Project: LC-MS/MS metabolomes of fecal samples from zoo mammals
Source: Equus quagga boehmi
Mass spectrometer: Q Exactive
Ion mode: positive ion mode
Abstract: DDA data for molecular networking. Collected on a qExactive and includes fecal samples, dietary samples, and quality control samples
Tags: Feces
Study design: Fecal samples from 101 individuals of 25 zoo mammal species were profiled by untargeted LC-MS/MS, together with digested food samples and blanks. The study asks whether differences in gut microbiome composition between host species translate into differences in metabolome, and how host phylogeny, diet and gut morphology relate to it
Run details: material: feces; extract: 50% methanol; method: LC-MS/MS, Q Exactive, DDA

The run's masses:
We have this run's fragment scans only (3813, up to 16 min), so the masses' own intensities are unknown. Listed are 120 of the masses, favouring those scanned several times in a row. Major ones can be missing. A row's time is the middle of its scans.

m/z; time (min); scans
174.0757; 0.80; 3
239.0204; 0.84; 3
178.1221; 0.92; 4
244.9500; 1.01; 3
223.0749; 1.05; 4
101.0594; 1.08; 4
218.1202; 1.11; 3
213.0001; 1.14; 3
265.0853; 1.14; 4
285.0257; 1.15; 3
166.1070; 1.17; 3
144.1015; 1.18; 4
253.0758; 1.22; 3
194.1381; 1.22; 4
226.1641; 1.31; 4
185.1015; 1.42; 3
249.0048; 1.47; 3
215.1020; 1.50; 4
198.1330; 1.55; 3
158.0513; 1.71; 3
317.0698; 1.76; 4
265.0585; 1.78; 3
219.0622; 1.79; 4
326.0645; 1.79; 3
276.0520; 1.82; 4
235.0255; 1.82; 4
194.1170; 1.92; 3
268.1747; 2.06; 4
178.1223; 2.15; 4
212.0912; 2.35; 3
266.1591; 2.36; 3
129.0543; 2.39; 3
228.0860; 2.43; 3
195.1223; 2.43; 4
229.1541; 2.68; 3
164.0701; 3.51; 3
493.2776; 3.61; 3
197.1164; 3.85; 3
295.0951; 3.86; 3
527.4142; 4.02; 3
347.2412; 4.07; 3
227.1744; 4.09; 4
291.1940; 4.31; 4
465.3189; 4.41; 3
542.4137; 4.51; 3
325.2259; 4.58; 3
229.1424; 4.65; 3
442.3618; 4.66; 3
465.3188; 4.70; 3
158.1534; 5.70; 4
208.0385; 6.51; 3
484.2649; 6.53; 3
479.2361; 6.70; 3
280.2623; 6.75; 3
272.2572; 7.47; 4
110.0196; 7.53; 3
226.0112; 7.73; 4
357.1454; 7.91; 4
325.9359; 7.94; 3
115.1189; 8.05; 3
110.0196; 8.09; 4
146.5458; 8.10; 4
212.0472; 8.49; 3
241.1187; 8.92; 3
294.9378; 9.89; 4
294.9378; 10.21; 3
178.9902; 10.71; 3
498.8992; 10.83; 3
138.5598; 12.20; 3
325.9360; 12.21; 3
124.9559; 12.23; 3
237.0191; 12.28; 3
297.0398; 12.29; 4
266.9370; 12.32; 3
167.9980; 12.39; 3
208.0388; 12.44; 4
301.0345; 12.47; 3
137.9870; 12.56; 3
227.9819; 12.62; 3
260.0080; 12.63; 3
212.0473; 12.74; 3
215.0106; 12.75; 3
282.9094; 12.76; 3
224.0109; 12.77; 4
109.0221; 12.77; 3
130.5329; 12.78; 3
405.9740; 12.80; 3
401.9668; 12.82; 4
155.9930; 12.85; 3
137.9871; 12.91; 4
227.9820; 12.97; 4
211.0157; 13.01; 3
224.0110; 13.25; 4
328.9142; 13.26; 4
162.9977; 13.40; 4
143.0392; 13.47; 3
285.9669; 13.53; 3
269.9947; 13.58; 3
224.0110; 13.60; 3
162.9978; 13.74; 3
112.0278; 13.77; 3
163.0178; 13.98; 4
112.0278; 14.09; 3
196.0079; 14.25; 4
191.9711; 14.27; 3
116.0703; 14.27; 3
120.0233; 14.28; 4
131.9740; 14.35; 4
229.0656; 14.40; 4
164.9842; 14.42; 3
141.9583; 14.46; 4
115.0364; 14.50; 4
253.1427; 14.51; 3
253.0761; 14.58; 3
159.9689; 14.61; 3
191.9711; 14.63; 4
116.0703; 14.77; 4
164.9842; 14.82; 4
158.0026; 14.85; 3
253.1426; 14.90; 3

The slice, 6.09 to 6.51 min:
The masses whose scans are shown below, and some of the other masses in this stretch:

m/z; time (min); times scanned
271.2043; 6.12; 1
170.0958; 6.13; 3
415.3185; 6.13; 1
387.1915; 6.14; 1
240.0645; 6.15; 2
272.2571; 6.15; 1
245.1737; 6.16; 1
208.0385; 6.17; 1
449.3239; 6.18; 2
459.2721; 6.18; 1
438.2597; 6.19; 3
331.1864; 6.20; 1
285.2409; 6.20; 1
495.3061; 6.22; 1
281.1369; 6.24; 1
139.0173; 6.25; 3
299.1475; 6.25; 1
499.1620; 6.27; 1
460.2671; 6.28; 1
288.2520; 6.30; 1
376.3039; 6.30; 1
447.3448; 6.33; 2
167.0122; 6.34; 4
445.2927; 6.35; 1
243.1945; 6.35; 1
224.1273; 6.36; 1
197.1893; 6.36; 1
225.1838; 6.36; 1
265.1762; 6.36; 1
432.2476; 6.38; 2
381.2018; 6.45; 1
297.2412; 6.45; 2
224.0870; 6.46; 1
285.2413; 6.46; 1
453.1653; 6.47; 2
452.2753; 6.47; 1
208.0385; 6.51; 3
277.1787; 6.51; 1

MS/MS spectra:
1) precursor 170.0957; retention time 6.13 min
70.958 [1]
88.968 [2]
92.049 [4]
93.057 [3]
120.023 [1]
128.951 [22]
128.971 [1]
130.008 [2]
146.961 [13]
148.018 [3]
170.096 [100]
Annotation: Ion formula probably C12H12N+.

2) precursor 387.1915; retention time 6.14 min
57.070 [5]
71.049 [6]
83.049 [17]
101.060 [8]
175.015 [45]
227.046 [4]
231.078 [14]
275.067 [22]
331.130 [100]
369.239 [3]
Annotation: Ion formula probably C21H27N2O5+.
Annotated peaks: 57.070 C4H9+; 71.049 C4H7O+; 83.049 C5H7O+; 101.060 C5H9O2+; 331.130 C17H19N2O5+ loss of C4H8

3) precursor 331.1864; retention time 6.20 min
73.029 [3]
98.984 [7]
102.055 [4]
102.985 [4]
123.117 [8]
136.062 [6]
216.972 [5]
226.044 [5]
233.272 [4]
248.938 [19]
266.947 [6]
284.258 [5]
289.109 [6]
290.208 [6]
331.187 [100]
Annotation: Ion formula probably C18H28NaO4+. This scan alone may not settle the call.

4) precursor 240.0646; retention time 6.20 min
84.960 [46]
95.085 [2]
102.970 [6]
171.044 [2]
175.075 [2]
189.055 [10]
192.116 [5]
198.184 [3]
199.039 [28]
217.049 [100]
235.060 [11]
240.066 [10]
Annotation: Likely calcium adduct ion: CaC8H14N3O3+.

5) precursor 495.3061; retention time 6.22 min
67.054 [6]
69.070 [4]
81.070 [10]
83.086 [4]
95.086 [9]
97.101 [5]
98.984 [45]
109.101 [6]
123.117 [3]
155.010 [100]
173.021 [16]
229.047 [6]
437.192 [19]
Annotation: Ion C24H48O8P+, likely [M+H]+ of C24H47O8P; structure open. Likely class: Glycerophospholipids.
Annotated peaks: 67.054 C5H7+; 81.070 C6H9+; 83.086 C6H11+; 95.086 C7H11+; 97.101 C7H13+; 98.984 H4O4P+; 109.101 C8H13+; 155.010 C3H8O5P+; 173.021 C3H10O6P+; 229.047 C6H14O7P+

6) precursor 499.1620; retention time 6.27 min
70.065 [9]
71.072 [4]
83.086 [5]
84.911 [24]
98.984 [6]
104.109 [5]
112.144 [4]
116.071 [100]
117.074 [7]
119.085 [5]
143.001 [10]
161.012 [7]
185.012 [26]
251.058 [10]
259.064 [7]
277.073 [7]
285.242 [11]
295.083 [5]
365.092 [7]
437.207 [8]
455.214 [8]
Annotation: Fragments with one fitting formula: 116.071 C5H10NO2+, 70.065 C4H8N+.

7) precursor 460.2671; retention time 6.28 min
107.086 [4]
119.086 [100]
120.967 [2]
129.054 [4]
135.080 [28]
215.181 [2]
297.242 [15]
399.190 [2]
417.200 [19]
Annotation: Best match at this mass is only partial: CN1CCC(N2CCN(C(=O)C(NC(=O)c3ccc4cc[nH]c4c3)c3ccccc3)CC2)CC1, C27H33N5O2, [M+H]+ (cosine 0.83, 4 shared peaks). Ranked ion formulas (unconfirmed): C26H38NO6+ 0.46. Fragments with one fitting formula: 135.080 C9H11O+, 119.086 C9H11+.

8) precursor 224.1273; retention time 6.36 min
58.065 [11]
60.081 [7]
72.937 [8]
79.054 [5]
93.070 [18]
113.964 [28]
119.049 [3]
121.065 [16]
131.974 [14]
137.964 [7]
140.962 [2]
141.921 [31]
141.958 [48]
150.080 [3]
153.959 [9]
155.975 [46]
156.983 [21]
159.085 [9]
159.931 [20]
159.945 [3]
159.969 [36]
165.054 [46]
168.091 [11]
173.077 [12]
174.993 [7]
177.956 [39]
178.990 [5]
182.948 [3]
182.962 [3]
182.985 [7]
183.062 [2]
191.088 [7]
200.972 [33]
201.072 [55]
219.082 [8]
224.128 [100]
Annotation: Ion formula probably C12H18NO3+. Much of the strong signal is not assigned to this ion.

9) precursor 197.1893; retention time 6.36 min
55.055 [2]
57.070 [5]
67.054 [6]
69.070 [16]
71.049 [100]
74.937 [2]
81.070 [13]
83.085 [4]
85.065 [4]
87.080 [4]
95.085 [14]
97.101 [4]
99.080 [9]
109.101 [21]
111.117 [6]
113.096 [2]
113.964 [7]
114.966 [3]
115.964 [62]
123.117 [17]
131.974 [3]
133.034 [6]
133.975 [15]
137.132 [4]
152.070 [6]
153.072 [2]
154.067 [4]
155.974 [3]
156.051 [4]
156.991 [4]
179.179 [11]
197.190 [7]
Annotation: Ion C13H25O+, likely [M+H]+ of C13H24O; structure open.
Annotated peaks: 57.070 C4H9+ loss of C9H16O; 67.054 C5H7+ loss of C8H18O; 69.070 C5H9+ loss of C8H16O; 71.049 C4H7O+ loss of C9H18; 81.070 C6H9+ loss of C7H16O; 83.085 C6H11+ loss of C7H14O; 95.085 C7H11+ loss of C6H14O; 99.080 C6H11O+ loss of C7H14; 109.101 C8H13+ loss of C5H12O; 111.117 C8H15+ loss of C5H10O; 123.117 C9H15+ loss of C4H10O; 137.132 C10H17+ loss of C3H8O; 179.179 C13H23+ loss of H2O; 197.190 precursor

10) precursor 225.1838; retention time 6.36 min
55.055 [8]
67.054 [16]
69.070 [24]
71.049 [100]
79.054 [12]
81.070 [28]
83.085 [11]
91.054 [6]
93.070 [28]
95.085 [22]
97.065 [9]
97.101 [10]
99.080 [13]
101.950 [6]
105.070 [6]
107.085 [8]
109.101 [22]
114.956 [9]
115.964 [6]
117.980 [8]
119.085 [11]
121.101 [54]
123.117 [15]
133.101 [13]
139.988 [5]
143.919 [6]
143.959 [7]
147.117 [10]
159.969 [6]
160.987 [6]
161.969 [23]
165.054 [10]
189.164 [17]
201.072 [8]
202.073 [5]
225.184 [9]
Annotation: Ion C14H25O2+, likely [M+H]+ of C14H24O2; structure open.
Annotated peaks: 55.055 C4H7+ loss of C10H18O2; 67.054 C5H7+ loss of C9H18O2; 69.070 C5H9+ loss of C9H16O2; 71.049 C4H7O+ loss of C10H18O; 79.054 C6H7+ loss of C8H18O2; 81.070 C6H9+ loss of C8H16O2; 83.085 C6H11+ loss of C8H14O2; 91.054 C7H7+; 93.070 C7H9+ loss of C7H16O2; 95.085 C7H11+ loss of C7H14O2; 97.065 C6H9O+ loss of C8H16O; 97.101 C7H13+ loss of C7H12O2; 99.080 C6H11O+ loss of C8H14O; 105.070 C8H9+; 107.085 C8H11+ loss of C6H14O2; 109.101 C8H13+ loss of C6H12O2; 119.085 C9H11+; 121.101 C9H13+ loss of C5H12O2; 123.117 C9H15+ loss of C5H10O2; 147.117 C11H15+; 189.164 C14H21+ loss of 2 H2O; 225.184 precursor

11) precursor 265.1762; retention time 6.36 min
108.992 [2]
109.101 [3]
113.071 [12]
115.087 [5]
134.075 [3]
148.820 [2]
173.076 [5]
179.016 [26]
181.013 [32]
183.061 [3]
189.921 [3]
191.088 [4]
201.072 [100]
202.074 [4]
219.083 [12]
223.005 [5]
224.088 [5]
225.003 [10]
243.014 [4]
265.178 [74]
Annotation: Ion formula C14H26NaO3+; adduct and structure open. Another ion of the same compound would help confirm this. Much of the strong signal is not assigned to this ion.

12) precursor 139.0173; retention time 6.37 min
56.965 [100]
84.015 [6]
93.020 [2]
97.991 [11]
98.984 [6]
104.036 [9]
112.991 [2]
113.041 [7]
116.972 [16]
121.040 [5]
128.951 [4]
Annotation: Likely calcium adduct ion: CaC4H7N2O+.

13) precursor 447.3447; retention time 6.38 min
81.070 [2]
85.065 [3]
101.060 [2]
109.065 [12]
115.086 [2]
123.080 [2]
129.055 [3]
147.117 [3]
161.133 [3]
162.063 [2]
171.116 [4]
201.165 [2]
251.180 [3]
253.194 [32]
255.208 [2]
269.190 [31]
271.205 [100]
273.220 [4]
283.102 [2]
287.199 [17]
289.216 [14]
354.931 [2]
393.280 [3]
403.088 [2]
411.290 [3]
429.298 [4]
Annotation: Ion formula probably C28H47O4+.
Annotated peaks: 109.065 C7H9O+; 271.205 C19H27O+ loss of C9H20O3; 289.216 C19H29O2+ loss of C9H18O2

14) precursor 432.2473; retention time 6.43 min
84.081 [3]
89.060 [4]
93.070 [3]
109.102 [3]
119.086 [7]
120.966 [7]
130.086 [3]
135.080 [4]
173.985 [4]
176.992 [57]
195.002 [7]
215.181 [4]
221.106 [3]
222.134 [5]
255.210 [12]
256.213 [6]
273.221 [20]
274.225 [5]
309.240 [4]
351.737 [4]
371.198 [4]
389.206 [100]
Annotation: Likely the lipid LPE O-14:1 (C19H40NO6P, [M+Na]+).
Annotated peaks: 89.060 C4H9O2+; 119.086 C9H11+; 176.992 C3H7NaO5P+; 195.002 C3H9NaO6P+; 309.240 C17H34NaO3+ loss of C2H6NO3P; 389.206 C17H35NaO6P+ loss of C2H5N

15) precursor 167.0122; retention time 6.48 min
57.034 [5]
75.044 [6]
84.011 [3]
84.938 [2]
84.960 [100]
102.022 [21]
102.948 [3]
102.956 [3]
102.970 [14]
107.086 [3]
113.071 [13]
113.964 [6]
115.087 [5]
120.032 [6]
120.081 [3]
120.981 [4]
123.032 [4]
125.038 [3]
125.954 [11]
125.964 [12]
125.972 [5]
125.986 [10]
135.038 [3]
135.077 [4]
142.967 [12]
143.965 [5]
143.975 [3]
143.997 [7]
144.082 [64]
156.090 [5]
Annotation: Likely calcium adduct ion: CaC5H7N2O2+.

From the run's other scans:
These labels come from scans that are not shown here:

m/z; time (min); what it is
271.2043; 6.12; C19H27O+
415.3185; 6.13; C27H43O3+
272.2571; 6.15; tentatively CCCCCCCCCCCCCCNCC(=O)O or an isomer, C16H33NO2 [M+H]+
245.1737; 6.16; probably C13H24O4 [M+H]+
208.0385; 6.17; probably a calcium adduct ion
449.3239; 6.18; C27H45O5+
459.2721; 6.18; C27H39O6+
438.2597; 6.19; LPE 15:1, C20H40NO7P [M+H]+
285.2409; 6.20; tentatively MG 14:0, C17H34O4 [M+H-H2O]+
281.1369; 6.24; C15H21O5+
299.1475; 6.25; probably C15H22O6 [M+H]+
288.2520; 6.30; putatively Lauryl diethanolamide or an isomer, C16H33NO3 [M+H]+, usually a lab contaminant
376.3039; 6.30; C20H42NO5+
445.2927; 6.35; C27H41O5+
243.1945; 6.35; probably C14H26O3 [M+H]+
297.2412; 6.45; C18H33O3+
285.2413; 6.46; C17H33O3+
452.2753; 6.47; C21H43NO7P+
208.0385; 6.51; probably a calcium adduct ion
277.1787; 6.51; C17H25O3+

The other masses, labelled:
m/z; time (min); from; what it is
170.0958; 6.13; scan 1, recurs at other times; tentatively C12H12N+ (perhaps background, or a peak's tail)
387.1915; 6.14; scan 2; tentatively C21H27N2O5+
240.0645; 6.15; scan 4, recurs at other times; probably a calcium adduct ion (perhaps background, or a peak's tail)
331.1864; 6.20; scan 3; tentatively C18H28NaO4+
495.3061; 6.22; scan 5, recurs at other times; probably C24H47O8P [M+H]+ (perhaps background, or a peak's tail)
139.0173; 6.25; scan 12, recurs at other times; probably a calcium adduct ion (perhaps background, or a peak's tail)
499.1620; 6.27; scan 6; unassigned
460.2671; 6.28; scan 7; unassigned
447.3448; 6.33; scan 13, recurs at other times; tentatively C28H47O4+ (perhaps background, or a peak's tail)
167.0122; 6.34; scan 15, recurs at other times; probably a calcium adduct ion (perhaps background, or a peak's tail)
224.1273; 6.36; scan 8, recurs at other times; tentatively C12H18NO3+ (the spectrum may be mixed) (perhaps background, or a peak's tail)
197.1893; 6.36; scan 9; probably C13H24O [M+H]+
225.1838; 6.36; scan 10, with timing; probably [M+H-H2O]+ of the molecule that gives 243.1945 (C14H26O3)
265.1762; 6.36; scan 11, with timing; probably [M+Na]+ of the molecule that gives 243.1945 (C14H26O3)
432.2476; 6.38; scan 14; likely LPE O-14:1, C19H40NO6P [M+Na]+
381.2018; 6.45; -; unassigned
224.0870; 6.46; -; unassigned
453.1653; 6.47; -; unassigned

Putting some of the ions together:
- At 6.35 min, 3 masses probably come from one molecule, C14H26O3: 243.1945 [M+H]+, 265.1762 [M+Na]+ and 225.1838 [M+H-H2O]+.